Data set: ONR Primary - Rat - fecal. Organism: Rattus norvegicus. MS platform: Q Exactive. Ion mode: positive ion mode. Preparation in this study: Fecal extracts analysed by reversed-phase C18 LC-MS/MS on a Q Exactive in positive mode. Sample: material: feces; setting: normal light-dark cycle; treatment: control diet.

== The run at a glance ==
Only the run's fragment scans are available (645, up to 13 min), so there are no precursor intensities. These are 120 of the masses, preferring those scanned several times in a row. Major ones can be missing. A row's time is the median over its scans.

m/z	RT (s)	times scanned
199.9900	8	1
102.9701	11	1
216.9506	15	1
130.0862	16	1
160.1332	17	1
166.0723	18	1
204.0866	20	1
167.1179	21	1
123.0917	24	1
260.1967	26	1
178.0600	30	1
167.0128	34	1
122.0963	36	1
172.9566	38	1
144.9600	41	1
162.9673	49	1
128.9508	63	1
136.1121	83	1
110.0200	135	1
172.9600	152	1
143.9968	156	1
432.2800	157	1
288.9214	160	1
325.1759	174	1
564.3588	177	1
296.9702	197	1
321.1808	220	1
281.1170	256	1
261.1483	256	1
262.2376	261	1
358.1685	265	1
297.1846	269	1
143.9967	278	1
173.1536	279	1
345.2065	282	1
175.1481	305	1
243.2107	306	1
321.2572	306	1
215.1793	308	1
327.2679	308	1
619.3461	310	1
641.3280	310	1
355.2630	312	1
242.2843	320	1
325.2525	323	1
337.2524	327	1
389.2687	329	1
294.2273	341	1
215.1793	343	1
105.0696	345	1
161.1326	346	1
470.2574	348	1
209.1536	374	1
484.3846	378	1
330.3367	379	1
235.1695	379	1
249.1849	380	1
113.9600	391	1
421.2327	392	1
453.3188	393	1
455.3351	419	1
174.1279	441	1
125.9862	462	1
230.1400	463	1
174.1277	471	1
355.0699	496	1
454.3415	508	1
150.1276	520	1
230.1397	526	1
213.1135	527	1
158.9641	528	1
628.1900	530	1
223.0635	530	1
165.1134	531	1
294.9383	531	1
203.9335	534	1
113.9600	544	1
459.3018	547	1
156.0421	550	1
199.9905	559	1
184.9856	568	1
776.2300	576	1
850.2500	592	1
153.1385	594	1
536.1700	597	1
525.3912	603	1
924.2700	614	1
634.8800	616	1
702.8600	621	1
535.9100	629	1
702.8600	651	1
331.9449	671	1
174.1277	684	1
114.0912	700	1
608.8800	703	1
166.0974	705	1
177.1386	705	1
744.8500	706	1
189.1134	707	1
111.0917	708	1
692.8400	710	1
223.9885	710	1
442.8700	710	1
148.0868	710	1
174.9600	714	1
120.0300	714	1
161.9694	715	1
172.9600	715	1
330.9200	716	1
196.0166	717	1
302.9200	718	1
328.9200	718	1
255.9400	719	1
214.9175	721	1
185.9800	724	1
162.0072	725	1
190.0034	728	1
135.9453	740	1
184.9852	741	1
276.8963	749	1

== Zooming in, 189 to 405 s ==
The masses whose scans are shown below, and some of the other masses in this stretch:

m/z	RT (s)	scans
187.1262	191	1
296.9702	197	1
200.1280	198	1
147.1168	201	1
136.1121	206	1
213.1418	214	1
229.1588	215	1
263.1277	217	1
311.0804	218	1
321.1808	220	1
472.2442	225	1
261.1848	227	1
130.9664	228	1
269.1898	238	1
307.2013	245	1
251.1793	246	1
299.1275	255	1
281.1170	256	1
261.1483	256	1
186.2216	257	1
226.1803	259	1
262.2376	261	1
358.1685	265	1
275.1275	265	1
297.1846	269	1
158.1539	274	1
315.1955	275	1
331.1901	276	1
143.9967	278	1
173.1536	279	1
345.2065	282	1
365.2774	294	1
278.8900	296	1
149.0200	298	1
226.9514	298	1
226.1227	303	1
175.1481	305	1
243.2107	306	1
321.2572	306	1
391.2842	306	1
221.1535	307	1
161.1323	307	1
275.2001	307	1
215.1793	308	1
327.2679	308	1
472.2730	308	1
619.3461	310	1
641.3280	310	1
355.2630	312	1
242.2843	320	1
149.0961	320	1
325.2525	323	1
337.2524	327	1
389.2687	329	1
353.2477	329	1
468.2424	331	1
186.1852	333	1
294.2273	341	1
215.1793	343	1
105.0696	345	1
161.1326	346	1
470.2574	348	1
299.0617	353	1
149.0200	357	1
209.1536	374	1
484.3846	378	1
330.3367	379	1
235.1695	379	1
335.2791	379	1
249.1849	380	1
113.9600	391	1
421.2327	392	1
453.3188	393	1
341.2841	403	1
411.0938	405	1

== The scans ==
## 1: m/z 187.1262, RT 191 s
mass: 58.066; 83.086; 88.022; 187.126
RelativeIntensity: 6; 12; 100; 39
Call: C9H19N2S+; most likely C9H18N2S as [M+H]+. No structure assigned.
Assigned peaks: 58.066 = C3H8N+; 83.086 = C6H11+; 88.022 = C3H6NS+ loss of C6H13N; 187.126 = precursor
Candidates for C9H18N2S [M+H]+, with the chance of each: N-ethyl-4-propan-2-yl-1,3-thiazinan-2-imine, CCN=C1NC(C(C)C)CCS1: 0.07; 3-cyclopropyl-1-ethyl-1-propan-2-ylthiourea, CCN(C(=S)NC1CC1)C(C)C: 0.06; other: 0.87

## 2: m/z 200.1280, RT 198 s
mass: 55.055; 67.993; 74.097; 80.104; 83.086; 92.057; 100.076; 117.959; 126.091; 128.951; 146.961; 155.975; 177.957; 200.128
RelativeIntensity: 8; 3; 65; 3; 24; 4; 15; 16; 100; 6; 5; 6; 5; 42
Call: Ion formula C10H18NO3+; adduct and structure open.
Assigned peaks: 55.055 = C4H7+; 74.097 = C4H12N+; 83.086 = C6H11+; 100.076 = C5H10NO+; 126.091 = C7H12NO+ loss of C3H6O2; 200.128 = precursor

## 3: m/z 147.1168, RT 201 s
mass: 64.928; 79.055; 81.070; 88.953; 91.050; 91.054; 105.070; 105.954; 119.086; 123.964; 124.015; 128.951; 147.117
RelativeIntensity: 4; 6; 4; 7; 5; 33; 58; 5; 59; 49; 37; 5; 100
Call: Ion formula C11H15+; adduct and structure open.
Assigned peaks: 79.055 = C6H7+ loss of C5H8; 81.070 = C6H9+ loss of C5H6; 91.054 = C7H7+ loss of C4H8; 105.070 = C8H9+ loss of C3H6; 119.086 = C9H11+ loss of C2H4; 147.117 = precursor

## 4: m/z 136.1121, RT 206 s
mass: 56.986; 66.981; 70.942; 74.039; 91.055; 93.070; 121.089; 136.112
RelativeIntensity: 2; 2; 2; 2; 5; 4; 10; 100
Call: Ion formula C9H14N+; adduct and structure open.
Assigned peaks: 91.055 = C7H7+ loss of C2H7N; 93.070 = C7H9+ loss of C2H5N; 121.089 = C8H11N+•; 136.112 = precursor

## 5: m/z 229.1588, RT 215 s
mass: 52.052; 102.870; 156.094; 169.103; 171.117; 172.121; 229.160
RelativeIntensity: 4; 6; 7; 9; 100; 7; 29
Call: Ion formula C16H21O+; adduct and structure open.
Assigned peaks: 171.117 = C13H15+ loss of C3H6O; 229.160 = precursor

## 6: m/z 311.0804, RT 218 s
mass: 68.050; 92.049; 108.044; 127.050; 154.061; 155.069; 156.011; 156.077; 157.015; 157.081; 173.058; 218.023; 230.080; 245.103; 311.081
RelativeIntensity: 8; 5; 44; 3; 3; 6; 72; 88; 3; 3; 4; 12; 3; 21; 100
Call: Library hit: Sulfadimethoxine; C12H14N4O4S; [M+H]+; COc1cc(NS(=O)(=O)c2ccc(N)cc2)nc(OC)n1. Could also be Sulfadoxine (COc1ncnc(NS(=O)(=O)c2ccc(N)cc2)c1OC).
Assigned peaks: 92.049 = C6H6N+; 108.044 = C6H6NO+; 127.050 = C5H7N2O2+; 154.061 = C6H8N3O2+; 156.011 = C6H6NO2S+; 156.077 = C6H10N3O2+; 218.023 = C6H8N3O4S+ loss of C6H7N; 245.103 = C12H13N4O2+ loss of H2O2S; 311.081 = precursor

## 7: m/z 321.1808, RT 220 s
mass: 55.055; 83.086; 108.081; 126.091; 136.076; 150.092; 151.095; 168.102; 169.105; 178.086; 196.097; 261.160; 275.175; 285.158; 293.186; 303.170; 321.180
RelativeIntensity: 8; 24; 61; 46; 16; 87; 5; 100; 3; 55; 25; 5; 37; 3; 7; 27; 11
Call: C17H25N2O4+; most likely C17H24N2O4 as [M+H]+. No structure assigned.
Assigned peaks: 55.055 = C4H7+; 83.086 = C6H11+; 108.081 = C7H10N+; 126.091 = C7H12NO+; 136.076 = C8H10NO+; 150.092 = C9H12NO+; 168.102 = C9H14NO2+; 178.086 = C10H12NO2+; 196.097 = C10H14NO3+; 261.160 = C15H21N2O2+ loss of C2H4O2; 275.175 = C16H23N2O2+ loss of CH2O2; 293.186 = C16H25N2O3+ loss of CO; 303.170 = C17H23N2O3+ loss of H2O; 321.180 = precursor

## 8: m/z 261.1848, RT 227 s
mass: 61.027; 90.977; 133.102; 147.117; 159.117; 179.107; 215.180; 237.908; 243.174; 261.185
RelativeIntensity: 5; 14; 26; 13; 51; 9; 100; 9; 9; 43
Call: Ion formula C17H25O2+; adduct and structure open.
Assigned peaks: 133.102 = C10H13+; 147.117 = C11H15+; 159.117 = C12H15+; 179.107 = C11H15O2+ loss of C6H10; 215.180 = C16H23+ loss of CH2O2; 243.174 = C17H23O+ loss of H2O; 261.185 = precursor

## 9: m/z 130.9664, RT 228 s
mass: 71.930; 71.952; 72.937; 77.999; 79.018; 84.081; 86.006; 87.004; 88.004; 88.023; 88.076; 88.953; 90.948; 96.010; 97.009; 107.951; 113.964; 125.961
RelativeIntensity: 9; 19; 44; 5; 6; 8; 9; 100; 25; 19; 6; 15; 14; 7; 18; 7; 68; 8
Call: Probably not a sample metabolite as such: iron adduct ion, FeC2H5NO2+. A better scan would help confirm this.

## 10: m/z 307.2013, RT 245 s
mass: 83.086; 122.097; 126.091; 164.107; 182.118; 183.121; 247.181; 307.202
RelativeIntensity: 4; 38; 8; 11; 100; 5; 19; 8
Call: Ion formula probably C17H27N2O3+.
Assigned peaks: 83.086 = C6H11+; 122.097 = C8H12N+; 126.091 = C7H12NO+; 164.107 = C10H14NO+; 182.118 = C10H16NO2+; 247.181 = C15H23N2O+ loss of C2H4O2; 307.202 = precursor

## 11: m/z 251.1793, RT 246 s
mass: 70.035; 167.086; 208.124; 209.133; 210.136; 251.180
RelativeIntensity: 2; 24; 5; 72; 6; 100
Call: Ion formula C19H23+; adduct and structure open.
Assigned peaks: 167.086 = C13H11+ loss of C6H12; 209.133 = C16H17+ loss of C3H6; 251.180 = precursor

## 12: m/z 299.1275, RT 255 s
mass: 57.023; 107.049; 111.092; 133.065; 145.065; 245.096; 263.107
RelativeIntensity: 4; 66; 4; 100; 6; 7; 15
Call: Neutral formula C18H18O4 ([M+H]+); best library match Enterolactone, SMILES O=C1OCC(Cc2cccc(O)c2)C1Cc1cccc(O)c1. A positional isomer or stereoisomer could give the same spectrum.
Assigned peaks: 107.049 = C7H7O+ from *Cc1cccc(O)c1; 133.065 = C9H9O+; 145.065 = C10H9O+; 245.096 = C18H13O+ loss of 3 H2O; 263.107 = C18H15O2+ loss of 2 H2O

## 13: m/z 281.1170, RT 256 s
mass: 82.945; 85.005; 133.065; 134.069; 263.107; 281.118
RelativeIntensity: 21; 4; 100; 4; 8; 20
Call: Ion formula C18H17O3+; adduct and structure open.
Assigned peaks: 133.065 = C9H9O+; 263.107 = C18H15O2+ loss of H2O; 281.118 = precursor

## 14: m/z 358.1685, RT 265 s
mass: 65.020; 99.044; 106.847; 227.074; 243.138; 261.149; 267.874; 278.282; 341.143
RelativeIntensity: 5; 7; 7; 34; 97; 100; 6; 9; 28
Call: C17H28NO5S+; most likely C17H24O5S as [M+NH4]+. No structure assigned.
Assigned peaks: 99.044 = C5H7O2+; 227.074 = C11H15O3S+; 243.138 = C16H19O2+; 261.149 = C16H21O3+

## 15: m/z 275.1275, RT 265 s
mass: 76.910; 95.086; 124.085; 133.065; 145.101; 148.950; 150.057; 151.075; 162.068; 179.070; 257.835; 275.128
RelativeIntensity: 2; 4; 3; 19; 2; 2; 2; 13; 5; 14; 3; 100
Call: Ion formula C16H19O4+; adduct and structure open.
Assigned peaks: 95.086 = C7H11+; 133.065 = C9H9O+; 145.101 = C11H13+; 151.075 = C9H11O2+; 162.068 = C10H10O2+•; 179.070 = C10H11O3+ loss of C6H8O; 275.128 = precursor

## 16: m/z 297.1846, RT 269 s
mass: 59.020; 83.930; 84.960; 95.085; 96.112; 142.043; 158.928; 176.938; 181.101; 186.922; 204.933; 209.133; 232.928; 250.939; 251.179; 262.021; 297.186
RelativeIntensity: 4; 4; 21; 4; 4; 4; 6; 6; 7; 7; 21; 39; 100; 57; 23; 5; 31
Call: Ion formula C20H25O2+; adduct and structure open. A better scan would help confirm this. Some main peaks are unassigned, so the spectrum may be mixed.

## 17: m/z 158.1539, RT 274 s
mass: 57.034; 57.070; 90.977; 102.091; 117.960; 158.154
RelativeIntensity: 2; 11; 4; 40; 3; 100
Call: C9H20NO+; most likely C9H19NO as [M+H]+. No structure assigned.
Assigned peaks: 57.034 = C3H5O+; 57.070 = C4H9+; 102.091 = C5H12NO+ loss of C4H8; 158.154 = precursor

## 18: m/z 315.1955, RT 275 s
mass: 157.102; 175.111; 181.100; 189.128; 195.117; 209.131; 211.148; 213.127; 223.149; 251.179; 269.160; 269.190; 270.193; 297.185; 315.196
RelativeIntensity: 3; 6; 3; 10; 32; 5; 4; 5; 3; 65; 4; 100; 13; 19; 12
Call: Ion formula C20H27O3+; adduct and structure open.
Assigned peaks: 175.111 = C12H15O+; 189.128 = C13H17O+; 195.117 = C15H15+; 213.127 = C15H17O+; 251.179 = C19H23+ loss of CH2O2 + H2O; 269.190 = C19H25O+ loss of CH2O2; 297.185 = C20H25O2+ loss of H2O; 315.196 = precursor

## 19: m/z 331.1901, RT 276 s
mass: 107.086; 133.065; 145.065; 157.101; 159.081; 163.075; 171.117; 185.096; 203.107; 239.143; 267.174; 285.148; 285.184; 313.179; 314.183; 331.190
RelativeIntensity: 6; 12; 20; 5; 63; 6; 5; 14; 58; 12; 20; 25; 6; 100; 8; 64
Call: Ion formula C20H27O4+; adduct and structure open.
Assigned peaks: 107.086 = C8H11+; 133.065 = C9H9O+; 145.065 = C10H9O+; 157.101 = C12H13+; 159.081 = C11H11O+; 163.075 = C10H11O2+; 171.117 = C13H15+; 185.096 = C13H13O+; 203.107 = C13H15O2+; 239.143 = C17H19O+ loss of C3H8O3; 267.174 = C19H23O+ loss of CH2O2 + H2O; 285.148 = C18H21O3+ loss of C2H6O; 285.184 = C19H25O2+ loss of CH2O2; 313.179 = C20H25O3+ loss of H2O; 331.190 = precursor

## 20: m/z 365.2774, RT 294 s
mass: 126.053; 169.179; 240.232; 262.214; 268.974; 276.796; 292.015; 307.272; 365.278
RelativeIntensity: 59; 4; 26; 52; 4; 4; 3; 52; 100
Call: Lauramidopropyl betaine, CCCCCCCCCCCC(=O)NCCC[N+](C)(C)CC(=O)[O-] or a close isomer (C19H38N2O3, [M+Na]+). Class: Carboxylic acids and derivatives.
Assigned peaks: 126.053 = C4H9NNaO2+; 240.232 = C15H30NO+; 262.214 = C15H29NNaO+; 307.272 = C17H36N2NaO+ loss of C2H2O2; 365.278 = precursor

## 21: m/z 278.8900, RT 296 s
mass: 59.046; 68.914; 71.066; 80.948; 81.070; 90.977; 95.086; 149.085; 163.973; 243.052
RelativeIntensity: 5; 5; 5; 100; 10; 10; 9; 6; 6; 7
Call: No confident match or formula.

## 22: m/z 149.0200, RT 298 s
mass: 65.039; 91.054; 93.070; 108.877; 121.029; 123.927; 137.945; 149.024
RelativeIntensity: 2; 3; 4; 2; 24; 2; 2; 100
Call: Unassigned.

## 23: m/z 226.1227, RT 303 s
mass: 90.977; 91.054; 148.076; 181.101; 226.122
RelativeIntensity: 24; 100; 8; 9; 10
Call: Ion formula C15H16NO+; adduct and structure open.
Assigned peaks: 91.054 = C7H7+; 148.076 = C9H10NO+ loss of C6H6; 181.101 = C14H13+ loss of CH3NO; 226.122 = precursor

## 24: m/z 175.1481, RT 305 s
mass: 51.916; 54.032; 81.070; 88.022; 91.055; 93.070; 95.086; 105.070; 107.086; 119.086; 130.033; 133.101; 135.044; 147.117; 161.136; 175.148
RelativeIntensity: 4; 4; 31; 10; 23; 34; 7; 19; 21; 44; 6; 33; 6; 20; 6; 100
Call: Ion formula C13H19+; adduct and structure open.
Assigned peaks: 81.070 = C6H9+ loss of C7H10; 91.055 = C7H7+ loss of C6H12; 93.070 = C7H9+ loss of C6H10; 95.086 = C7H11+ loss of C6H8; 105.070 = C8H9+ loss of C5H10; 107.086 = C8H11+ loss of C5H8; 119.086 = C9H11+ loss of C4H8; 133.101 = C10H13+ loss of C3H6; 147.117 = C11H15+ loss of C2H4; 175.148 = precursor

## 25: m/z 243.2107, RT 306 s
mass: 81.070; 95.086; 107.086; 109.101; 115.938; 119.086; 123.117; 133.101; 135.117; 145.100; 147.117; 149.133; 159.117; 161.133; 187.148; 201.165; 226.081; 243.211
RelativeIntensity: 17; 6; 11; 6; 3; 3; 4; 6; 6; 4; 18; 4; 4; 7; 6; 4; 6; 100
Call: Ion formula C18H27+; adduct and structure open.
Assigned peaks: 81.070 = C6H9+; 95.086 = C7H11+; 107.086 = C8H11+; 109.101 = C8H13+; 119.086 = C9H11+; 123.117 = C9H15+; 133.101 = C10H13+; 135.117 = C10H15+; 145.100 = C11H13+ loss of C7H14; 147.117 = C11H15+ loss of C7H12; 149.133 = C11H17+ loss of C7H10; 159.117 = C12H15+ loss of C6H12; 161.133 = C12H17+ loss of C6H10; 187.148 = C14H19+ loss of C4H8; 201.165 = C15H21+ loss of C3H6; 243.211 = precursor

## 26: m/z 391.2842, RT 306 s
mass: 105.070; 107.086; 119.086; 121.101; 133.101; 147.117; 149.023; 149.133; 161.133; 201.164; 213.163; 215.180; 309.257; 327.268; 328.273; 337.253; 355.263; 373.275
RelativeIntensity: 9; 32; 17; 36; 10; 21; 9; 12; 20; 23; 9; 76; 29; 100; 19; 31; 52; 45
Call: Level 3: C24H38O4 | [M+H]+ | 12-Ketolithocholic acid or isomer | CC(CCC(=O)O)C1CCC2C3CCC4CC(O)CCC4(C)C3CC(=O)C12C.
Assigned peaks: 105.070 = C8H9+; 107.086 = C8H11+; 119.086 = C9H11+; 121.101 = C9H13+; 133.101 = C10H13+; 147.117 = C11H15+; 149.133 = C11H17+; 161.133 = C12H17+; 201.164 = C15H21+; 213.163 = C16H21+; 215.180 = C16H23+; 309.257 = C23H33+; 327.268 = C23H35O+ loss of CH2O2 + H2O; 337.253 = C24H33O+ loss of 3 H2O; 355.263 = C24H35O2+ loss of 2 H2O; 373.275 = C24H37O3+ loss of H2O

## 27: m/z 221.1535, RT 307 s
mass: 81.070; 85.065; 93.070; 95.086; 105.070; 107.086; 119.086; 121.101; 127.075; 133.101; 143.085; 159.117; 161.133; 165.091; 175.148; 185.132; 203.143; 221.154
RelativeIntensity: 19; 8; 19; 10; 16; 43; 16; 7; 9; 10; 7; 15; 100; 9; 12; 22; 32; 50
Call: C14H21O2+; most likely C14H20O2 as [M+H]+. No structure assigned.
Assigned peaks: 81.070 = C6H9+; 85.065 = C5H9O+; 93.070 = C7H9+; 95.086 = C7H11+; 105.070 = C8H9+; 107.086 = C8H11+; 119.086 = C9H11+; 121.101 = C9H13+; 127.075 = C7H11O2+ loss of C7H10; 133.101 = C10H13+ loss of C4H8O2; 143.085 = C11H11+; 159.117 = C12H15+ loss of C2H6O2; 161.133 = C12H17+ loss of C2H4O2; 165.091 = C10H13O2+ loss of C4H8; 175.148 = C13H19+ loss of CH2O2; 185.132 = C14H17+ loss of 2 H2O; 203.143 = C14H19O+ loss of H2O; 221.154 = precursor

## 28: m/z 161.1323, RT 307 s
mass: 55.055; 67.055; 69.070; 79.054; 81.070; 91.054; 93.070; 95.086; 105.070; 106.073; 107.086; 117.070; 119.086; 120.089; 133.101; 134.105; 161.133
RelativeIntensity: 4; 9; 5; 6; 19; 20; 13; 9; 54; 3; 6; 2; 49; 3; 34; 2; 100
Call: Ion formula C12H17+; adduct and structure open.
Assigned peaks: 55.055 = C4H7+; 67.055 = C5H7+ loss of C7H10; 69.070 = C5H9+ loss of C7H8; 79.054 = C6H7+ loss of C6H10; 81.070 = C6H9+ loss of C6H8; 91.054 = C7H7+ loss of C5H10; 93.070 = C7H9+ loss of C5H8; 95.086 = C7H11+ loss of C5H6; 105.070 = C8H9+ loss of C4H8; 107.086 = C8H11+ loss of C4H6; 119.086 = C9H11+ loss of C3H6; 133.101 = C10H13+ loss of C2H4; 161.133 = precursor

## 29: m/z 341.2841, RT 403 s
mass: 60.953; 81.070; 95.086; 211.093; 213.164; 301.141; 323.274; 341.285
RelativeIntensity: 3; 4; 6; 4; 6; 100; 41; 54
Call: Ion formula C24H37O+; adduct and structure open. A better scan would help confirm this. Some main peaks are unassigned, so the spectrum may be mixed.

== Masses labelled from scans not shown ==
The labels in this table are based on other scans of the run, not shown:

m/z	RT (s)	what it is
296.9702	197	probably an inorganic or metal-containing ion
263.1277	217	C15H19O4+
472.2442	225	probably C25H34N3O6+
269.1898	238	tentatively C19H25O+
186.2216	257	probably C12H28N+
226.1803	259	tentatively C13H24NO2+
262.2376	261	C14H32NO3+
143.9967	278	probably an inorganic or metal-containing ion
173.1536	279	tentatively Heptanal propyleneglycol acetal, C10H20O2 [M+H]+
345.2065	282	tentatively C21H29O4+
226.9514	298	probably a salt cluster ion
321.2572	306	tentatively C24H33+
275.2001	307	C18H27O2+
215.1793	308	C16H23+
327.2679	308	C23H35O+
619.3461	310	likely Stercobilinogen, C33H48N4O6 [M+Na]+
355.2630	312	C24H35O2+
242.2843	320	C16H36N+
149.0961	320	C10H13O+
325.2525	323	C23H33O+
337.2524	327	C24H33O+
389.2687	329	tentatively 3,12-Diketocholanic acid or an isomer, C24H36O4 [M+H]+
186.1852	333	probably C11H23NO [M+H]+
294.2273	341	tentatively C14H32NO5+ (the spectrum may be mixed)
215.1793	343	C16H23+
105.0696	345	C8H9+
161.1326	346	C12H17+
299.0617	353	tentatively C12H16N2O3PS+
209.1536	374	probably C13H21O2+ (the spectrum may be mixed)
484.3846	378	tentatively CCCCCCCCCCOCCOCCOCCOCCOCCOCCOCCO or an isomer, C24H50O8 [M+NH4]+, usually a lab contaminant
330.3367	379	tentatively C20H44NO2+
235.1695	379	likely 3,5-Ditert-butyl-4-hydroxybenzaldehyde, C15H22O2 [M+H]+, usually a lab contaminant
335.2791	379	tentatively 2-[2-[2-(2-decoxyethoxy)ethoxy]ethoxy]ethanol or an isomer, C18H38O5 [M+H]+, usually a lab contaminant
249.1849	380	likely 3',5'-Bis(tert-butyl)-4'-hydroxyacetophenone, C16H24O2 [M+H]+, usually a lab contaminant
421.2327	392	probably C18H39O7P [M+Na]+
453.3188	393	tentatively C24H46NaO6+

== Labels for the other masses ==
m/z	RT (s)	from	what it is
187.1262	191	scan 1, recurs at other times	probably C9H18N2S [M+H]+ (perhaps background, or a peak's tail)
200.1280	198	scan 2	C10H18NO3+
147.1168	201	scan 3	C11H15+
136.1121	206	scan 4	C9H14N+
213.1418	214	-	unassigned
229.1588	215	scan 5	C16H21O+
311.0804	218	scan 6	putatively Sulfadimethoxine or an isomer, C12H14N4O4S [M+H]+, often an added standard
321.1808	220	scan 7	probably C17H24N2O4 [M+H]+
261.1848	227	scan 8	C17H25O2+
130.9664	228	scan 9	probably an iron adduct ion
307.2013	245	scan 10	tentatively C17H27N2O3+
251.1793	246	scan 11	C19H23+
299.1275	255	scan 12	putatively Enterolactone, C18H18O4 [M+H]+
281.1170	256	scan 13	C18H17O3+
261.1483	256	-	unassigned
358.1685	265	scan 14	probably C17H24O5S [M+NH4]+
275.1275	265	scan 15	C16H19O4+
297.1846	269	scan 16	probably C20H25O2+ (the spectrum may be mixed)
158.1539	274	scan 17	probably C9H19NO [M+H]+
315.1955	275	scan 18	C20H27O3+
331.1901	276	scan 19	C20H27O4+
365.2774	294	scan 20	Lauramidopropyl betaine or an isomer, C19H38N2O3 [M+Na]+, usually a lab contaminant
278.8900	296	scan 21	unassigned
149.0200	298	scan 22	unassigned
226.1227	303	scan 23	C15H16NO+
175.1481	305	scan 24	C13H19+
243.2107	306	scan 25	C18H27+
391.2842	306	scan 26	tentatively 12-Ketolithocholic acid or an isomer, C24H38O4 [M+H]+
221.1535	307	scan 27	probably C14H20O2 [M+H]+
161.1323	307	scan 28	C12H17+
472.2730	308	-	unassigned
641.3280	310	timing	probably [M+2Na-H]+ of the molecule that gives 619.3461 (likely Stercobilinogen)
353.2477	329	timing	probably [M+H-2H2O]+ of the molecule that gives 389.2687 (tentatively 3,12-Diketocholanic acid or an isomer)
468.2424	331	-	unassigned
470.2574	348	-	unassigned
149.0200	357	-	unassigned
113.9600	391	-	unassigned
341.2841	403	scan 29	probably C24H37O+ (the spectrum may be mixed)
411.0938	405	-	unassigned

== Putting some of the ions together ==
- At 310 s, 2 masses probably come from one molecule, likely Stercobilinogen (C33H48N4O6): 619.3461 [M+Na]+ and 641.3280 [M+2Na-H]+.
- At 329 s, 2 masses probably come from one molecule, tentatively 3,12-Diketocholanic acid or an isomer (C24H36O4): 389.2687 [M+H]+ and 353.2477 [M+H-2H2O]+.